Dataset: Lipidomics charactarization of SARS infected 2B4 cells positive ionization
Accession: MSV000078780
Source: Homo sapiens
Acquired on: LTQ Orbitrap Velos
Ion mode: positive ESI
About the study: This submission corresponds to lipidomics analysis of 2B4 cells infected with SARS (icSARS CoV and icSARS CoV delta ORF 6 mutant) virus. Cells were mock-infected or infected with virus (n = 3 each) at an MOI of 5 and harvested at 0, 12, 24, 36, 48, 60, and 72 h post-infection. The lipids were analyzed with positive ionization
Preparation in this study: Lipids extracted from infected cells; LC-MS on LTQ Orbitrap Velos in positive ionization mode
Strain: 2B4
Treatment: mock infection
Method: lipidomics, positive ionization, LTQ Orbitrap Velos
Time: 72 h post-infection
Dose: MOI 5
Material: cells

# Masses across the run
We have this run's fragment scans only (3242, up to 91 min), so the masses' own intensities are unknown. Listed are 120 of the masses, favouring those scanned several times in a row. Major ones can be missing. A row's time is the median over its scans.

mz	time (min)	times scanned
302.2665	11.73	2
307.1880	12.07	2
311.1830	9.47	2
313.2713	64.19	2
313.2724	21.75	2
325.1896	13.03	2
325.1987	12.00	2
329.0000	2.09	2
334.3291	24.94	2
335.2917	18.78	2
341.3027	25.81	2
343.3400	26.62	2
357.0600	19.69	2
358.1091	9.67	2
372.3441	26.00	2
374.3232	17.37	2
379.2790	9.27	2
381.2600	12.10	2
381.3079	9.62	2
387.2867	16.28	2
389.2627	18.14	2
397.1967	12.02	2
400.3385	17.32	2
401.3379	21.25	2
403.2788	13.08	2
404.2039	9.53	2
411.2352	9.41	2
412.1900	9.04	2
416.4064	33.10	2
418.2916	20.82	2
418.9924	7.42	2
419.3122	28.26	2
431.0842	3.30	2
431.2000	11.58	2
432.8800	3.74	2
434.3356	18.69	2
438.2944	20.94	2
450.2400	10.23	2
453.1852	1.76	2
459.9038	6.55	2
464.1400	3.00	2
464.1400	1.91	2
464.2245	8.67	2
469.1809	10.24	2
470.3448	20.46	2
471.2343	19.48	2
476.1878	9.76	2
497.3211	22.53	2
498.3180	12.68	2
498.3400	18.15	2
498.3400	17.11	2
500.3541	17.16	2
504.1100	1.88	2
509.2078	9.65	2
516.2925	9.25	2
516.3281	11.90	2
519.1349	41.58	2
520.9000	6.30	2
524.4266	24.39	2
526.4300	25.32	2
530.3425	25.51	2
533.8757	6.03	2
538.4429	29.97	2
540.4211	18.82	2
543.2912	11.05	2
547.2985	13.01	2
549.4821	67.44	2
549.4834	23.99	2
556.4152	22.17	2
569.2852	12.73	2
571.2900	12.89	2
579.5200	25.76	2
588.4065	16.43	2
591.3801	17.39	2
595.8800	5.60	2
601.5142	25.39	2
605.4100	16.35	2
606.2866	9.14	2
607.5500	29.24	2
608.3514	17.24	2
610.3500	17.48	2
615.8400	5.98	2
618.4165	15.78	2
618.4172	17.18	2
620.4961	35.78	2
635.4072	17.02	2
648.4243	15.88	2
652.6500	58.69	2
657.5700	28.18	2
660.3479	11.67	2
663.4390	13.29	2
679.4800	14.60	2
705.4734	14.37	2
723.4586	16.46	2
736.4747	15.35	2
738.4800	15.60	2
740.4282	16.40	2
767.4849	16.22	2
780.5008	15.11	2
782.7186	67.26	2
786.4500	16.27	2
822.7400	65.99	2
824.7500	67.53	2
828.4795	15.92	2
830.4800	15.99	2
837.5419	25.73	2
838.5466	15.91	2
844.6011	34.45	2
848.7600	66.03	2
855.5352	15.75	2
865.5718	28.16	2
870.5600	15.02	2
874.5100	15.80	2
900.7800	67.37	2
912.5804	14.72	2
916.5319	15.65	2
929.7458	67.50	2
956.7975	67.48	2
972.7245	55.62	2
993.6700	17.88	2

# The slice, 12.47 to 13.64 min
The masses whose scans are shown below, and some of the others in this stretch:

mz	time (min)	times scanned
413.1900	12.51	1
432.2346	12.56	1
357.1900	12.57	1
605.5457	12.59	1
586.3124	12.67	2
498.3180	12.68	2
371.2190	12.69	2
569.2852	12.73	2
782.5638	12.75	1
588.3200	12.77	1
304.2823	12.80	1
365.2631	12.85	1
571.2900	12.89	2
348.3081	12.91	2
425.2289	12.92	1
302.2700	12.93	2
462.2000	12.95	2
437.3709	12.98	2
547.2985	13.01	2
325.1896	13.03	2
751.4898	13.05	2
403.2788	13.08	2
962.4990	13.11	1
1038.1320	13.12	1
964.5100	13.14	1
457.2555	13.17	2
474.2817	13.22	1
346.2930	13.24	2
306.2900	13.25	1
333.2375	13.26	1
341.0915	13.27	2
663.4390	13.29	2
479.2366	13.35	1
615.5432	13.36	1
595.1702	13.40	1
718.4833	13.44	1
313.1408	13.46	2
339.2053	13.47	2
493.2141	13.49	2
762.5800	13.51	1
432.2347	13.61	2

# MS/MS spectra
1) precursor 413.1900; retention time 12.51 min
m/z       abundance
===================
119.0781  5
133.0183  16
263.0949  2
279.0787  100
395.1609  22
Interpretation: Best ion formula, uncertain: C22H30NaO6+. This scan alone may not settle the call. Much of the strong signal is not assigned to this ion.

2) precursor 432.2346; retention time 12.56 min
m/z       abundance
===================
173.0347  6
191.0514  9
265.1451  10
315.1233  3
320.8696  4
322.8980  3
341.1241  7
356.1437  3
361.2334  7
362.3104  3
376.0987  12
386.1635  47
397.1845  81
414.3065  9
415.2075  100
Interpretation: Best ion formula, uncertain: C24H34NO6+. This scan alone may not settle the call.

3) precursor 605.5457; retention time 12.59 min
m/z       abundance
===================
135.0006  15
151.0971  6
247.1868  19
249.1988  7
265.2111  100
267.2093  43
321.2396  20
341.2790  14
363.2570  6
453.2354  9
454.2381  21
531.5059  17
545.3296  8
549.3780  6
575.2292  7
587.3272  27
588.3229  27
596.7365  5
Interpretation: Best ion formula, uncertain: C39H73O4+. This scan alone may not settle the call.

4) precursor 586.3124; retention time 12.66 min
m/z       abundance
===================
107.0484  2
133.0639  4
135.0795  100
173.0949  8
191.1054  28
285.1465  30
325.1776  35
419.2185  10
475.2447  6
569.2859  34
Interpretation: Tentatively CC(C)(c1ccc(O)cc1)c1ccc(OCC(O)COc2ccc(C(C)(C)c3ccc(OCC4CO4)cc3)cc2)cc1 or a related isomer (C36H40O6, [M+NH4]+). (p = 0.50). Class: Benzene and substituted derivatives.
Peaks:
- 133.0639 C9H9O+
- 135.0795 C9H11O+
- 173.0949 C12H13O+
- 191.1054 C12H15O2+
- 285.1465 C18H21O3+
- 325.1776 C21H25O3+
- 419.2185 C27H31O4+
- 475.2447 C30H35O5+
- 569.2859 C36H41O6+
Ranked candidates for C36H40O6 [M+NH4]+:
- 22% CC(C)(c1ccc(O)cc1)c1ccc(OCC(O)COc2ccc(C(C)(C)c3ccc(OCC4CO4)cc3)cc2)cc1
- 22% CC1(C)c2ccc(cc2)OCC(O)COc2ccc(cc2)C(C)(C)c2ccc(cc2)OCC(O)COc2ccc1cc2
- 56% something else

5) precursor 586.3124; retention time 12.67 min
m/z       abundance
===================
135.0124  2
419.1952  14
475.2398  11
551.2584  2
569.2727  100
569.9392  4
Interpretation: Ion formula C36H44NO6+; adduct and structure open. This scan alone may not settle the call.

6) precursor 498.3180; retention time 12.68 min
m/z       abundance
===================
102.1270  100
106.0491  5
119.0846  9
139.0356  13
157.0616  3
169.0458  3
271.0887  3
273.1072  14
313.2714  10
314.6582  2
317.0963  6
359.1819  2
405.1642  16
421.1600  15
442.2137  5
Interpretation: Small ions: 119.0846 C9H11+, 102.1270 C6H16N+. No formula scored well. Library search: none.

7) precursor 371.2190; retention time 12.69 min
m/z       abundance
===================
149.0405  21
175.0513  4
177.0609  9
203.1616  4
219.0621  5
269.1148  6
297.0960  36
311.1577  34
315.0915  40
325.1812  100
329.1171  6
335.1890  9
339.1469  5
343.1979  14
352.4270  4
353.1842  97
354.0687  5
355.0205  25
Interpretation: Best ion formula, uncertain: C23H31O4+. This scan alone may not settle the call. Much of the strong signal is not assigned to this ion.

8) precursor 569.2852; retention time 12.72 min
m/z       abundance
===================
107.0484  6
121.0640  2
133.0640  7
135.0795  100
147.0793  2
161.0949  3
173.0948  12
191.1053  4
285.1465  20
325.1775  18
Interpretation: Comes out with scan 4, and together they fit one molecule, C36H40O6, as [M+NH4]+ there and [M+H]+ here. Tentatively CC(C)(c1ccc(O)cc1)c1ccc(OCC(O)COc2ccc(C(C)(C)c3ccc(OCC4CO4)cc3)cc2)cc1 or a related isomer (C36H40O6, [M+H]+). (p = 0.51).
Peaks:
- 107.0484 C7H7O+
- 133.0640 C9H9O+
- 135.0795 C9H11O+
- 173.0948 C12H13O+
- 285.1465 C18H21O3+
- 325.1775 C21H25O3+

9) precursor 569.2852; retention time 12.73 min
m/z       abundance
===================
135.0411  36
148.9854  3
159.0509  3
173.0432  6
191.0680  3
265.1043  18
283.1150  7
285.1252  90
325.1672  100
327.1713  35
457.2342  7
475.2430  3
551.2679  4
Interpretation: Comes out with scan 4, and the two masses fit one molecule, C36H40O6, as [M+NH4]+ there and [M+H]+ here. So this ion is probably C36H41O6+.
Peaks:
- 173.0432 C7H9O5+
- 265.1043 C14H17O5+
- 283.1150 C14H19O6+
- 285.1252 C21H17O+
- 327.1713 C24H23O+
- 457.2342 C30H33O4+

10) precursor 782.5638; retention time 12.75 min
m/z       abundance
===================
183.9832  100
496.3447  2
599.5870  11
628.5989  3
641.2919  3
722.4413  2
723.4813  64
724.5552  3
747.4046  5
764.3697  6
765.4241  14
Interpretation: Best ion formula, uncertain: C44H81NO8P+. This scan alone may not settle the call. Much of the strong signal is not assigned to this ion.

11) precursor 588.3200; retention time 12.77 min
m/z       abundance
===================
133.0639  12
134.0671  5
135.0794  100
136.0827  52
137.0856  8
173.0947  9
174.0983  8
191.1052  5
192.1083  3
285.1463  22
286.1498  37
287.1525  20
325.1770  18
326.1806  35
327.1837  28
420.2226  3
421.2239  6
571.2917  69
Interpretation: Precursor loses NH3 to 571.2917. No formula scored well. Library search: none.

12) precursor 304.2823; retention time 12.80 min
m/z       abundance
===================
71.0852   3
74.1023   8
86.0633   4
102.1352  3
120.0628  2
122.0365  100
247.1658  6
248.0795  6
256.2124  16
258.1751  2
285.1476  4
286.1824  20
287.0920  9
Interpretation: Best ion formula, uncertain: C17H38NO3+. This scan alone may not settle the call.

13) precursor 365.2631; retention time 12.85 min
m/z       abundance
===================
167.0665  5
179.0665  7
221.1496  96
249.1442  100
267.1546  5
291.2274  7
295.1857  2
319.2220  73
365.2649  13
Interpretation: Precursor loses C2H6O to 319.2220. Ranked ion formulas (unconfirmed): C20H36F3O2+, score 0.20; C20H38NaO4+, score 0.13. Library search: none.

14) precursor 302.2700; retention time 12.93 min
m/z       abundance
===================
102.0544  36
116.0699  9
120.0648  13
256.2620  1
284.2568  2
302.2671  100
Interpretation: Small ions: 120.0648 C4H10NO3+, 116.0699 C5H10NO2+, 102.0544 C4H8NO2+. No formula scored well. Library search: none.

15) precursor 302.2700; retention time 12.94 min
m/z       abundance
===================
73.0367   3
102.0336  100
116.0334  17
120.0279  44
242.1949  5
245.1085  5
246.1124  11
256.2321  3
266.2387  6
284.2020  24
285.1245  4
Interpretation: Small ions: 102.0336 C7H4N+. No formula scored well. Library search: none.

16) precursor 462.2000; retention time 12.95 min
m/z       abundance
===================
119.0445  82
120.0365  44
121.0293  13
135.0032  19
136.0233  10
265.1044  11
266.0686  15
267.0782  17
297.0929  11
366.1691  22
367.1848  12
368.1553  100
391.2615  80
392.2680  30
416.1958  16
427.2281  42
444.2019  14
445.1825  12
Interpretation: Best ion formula, uncertain: C26H28N3O5+. This scan alone may not settle the call.

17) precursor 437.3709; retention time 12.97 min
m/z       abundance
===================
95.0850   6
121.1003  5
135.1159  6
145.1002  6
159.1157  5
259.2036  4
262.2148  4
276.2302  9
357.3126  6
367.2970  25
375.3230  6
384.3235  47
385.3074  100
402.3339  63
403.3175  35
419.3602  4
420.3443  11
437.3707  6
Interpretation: Best ion formula, uncertain: C26H49N2O3+. This scan alone may not settle the call.

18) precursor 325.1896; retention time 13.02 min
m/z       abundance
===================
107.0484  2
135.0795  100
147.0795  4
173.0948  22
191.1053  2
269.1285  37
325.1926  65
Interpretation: Precursor loses C4H8 to 269.1285. Ranked ion formulas (unconfirmed): C18H30O3P+, score 0.10. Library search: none.

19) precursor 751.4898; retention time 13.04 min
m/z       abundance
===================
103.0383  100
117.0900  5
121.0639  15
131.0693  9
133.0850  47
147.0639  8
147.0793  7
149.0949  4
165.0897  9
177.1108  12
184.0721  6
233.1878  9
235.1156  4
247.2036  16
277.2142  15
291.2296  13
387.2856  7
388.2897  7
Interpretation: Small ions: 103.0383 C4H7O3+. Ranked ion formulas (unconfirmed): C42H71O11+, score 0.09. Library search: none.

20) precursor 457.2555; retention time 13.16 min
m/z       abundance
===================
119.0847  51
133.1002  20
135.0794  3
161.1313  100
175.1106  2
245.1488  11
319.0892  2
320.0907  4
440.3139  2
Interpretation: Best ion formula, uncertain: C27H37O6+. This scan alone may not settle the call. (p = 0.78).
Peaks:
- 119.0847 C9H11+
- 133.1002 C10H13+
- 161.1313 C12H17+

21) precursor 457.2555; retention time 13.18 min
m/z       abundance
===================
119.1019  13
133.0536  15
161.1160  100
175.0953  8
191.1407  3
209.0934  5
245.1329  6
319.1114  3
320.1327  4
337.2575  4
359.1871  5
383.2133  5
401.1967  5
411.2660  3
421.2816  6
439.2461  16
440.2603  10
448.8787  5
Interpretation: Best ion formula, uncertain: C27H37O6+. (p = 0.62).
Peaks:
- 161.1160 C8H17O3+
- 175.0953 C8H15O4+
- 209.0934 C15H13O+
- 439.2461 C27H35O5+

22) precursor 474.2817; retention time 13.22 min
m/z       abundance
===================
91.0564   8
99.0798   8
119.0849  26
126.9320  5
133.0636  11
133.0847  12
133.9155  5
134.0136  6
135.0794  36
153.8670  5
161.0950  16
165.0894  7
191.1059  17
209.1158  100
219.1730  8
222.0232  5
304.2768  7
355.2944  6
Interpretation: Likely formula C27H36O6 ([M+NH4]+, ion C27H40NO6+). (p = 0.84).
Peaks:
- 99.0798 C6H11O+
- 119.0849 C9H11+
- 133.0636 C9H9O+
- 135.0794 C9H11O+
- 161.0950 C11H13O+
- 165.0894 C10H13O2+
- 191.1059 C12H15O2+
- 209.1158 C12H17O3+
- 219.1730 C15H23O+

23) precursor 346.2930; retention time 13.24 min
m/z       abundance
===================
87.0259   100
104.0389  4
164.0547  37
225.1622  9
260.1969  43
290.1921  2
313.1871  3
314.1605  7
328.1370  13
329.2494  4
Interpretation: Ion formula C19H40NO4+; adduct and structure open. This scan alone may not settle the call. Much of the strong signal is not assigned to this ion.

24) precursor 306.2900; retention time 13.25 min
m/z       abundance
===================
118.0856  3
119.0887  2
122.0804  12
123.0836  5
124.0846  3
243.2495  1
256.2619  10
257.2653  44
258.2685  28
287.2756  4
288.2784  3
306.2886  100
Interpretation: No formula scored well. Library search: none.

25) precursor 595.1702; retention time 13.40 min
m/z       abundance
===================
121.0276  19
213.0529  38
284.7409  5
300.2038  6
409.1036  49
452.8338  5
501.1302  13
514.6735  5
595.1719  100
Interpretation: Best ion formula, uncertain: C38H27O7+. (p = 0.58).
Peaks:
- 121.0276 C7H5O2+
- 213.0529 C13H9O3+
- 409.1036 C26H17O5+
- 501.1302 C32H21O6+
- 595.1719 precursor

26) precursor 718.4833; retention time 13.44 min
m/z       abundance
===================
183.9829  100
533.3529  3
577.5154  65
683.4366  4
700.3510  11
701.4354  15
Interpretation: Ranked ion formulas (unconfirmed): C41H68NO9+, score 0.15. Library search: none.

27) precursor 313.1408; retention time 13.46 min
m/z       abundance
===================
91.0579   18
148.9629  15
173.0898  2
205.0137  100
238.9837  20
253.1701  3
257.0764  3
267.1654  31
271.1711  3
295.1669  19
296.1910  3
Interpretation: Ion formula C19H21O4+; adduct and structure open. This scan alone may not settle the call. Much of the strong signal is not assigned to this ion.

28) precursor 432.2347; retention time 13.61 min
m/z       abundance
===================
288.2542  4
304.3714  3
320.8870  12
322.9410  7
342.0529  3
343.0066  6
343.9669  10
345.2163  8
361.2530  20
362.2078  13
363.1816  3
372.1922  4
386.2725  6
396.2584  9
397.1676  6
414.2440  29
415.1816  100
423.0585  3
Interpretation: Best ion formula, uncertain: C24H34NO6+. This scan alone may not settle the call. Much of the strong signal is not assigned to this ion.

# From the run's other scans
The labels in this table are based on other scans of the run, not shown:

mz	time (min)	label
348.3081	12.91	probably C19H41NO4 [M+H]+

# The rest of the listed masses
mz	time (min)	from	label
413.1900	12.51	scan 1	tentatively C22H30NaO6+ (the spectrum may be mixed)
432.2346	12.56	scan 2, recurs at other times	tentatively C24H34NO6+ (perhaps background, or a peak's tail)
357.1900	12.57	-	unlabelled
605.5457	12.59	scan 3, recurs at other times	tentatively C39H73O4+ (perhaps background, or a peak's tail)
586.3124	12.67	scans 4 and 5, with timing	probably [M+NH4]+ of the molecule that gives 569.2852 (C36H40O6), usually a lab contaminant
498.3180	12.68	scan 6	unlabelled
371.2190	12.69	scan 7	tentatively C23H31O4+ (the spectrum may be mixed)
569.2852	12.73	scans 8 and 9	tentatively CC(C)(c1ccc(O)cc1)c1ccc(OCC(O)COc2ccc(C(C)(C)c3ccc(OCC4CO4)cc3)cc2)cc1 or an isomer, C36H40O6 [M+H]+, usually a lab contaminant
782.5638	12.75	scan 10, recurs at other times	tentatively C44H81NO8P+ (the spectrum may be mixed) (perhaps background, or a peak's tail)
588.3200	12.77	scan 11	unlabelled
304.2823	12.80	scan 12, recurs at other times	tentatively C17H38NO3+ (perhaps background, or a peak's tail)
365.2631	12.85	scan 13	unlabelled
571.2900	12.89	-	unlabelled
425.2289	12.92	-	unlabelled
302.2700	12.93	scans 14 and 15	unlabelled
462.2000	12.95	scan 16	tentatively C26H28N3O5+
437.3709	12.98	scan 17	tentatively C26H49N2O3+
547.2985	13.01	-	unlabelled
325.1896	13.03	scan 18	unlabelled
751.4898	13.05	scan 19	unlabelled
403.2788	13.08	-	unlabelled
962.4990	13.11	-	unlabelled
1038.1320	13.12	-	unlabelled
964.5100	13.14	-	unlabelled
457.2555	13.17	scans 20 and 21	tentatively C27H37O6+
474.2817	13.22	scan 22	probably C27H36O6 [M+NH4]+
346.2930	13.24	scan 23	probably C19H40NO4+ (the spectrum may be mixed)
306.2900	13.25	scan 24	unlabelled
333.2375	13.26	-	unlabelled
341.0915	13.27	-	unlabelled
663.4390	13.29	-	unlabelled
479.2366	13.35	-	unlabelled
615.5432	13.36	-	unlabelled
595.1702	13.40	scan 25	tentatively C38H27O7+
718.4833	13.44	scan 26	unlabelled
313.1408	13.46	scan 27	probably C19H21O4+ (the spectrum may be mixed)
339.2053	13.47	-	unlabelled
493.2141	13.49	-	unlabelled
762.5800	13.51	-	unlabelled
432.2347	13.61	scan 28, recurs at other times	tentatively C24H34NO6+ (the spectrum may be mixed) (perhaps background, or a peak's tail)

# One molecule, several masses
- At 12.73 min, 2 masses probably come from one molecule, tentatively CC(C)(c1ccc(O)cc1)c1ccc(OCC(O)COc2ccc(C(C)(C)c3ccc(OCC4CO4)cc3)cc2)cc1 or an isomer (C36H40O6), usually a lab contaminant: 569.2852 [M+H]+ and 586.3124 [M+NH4]+.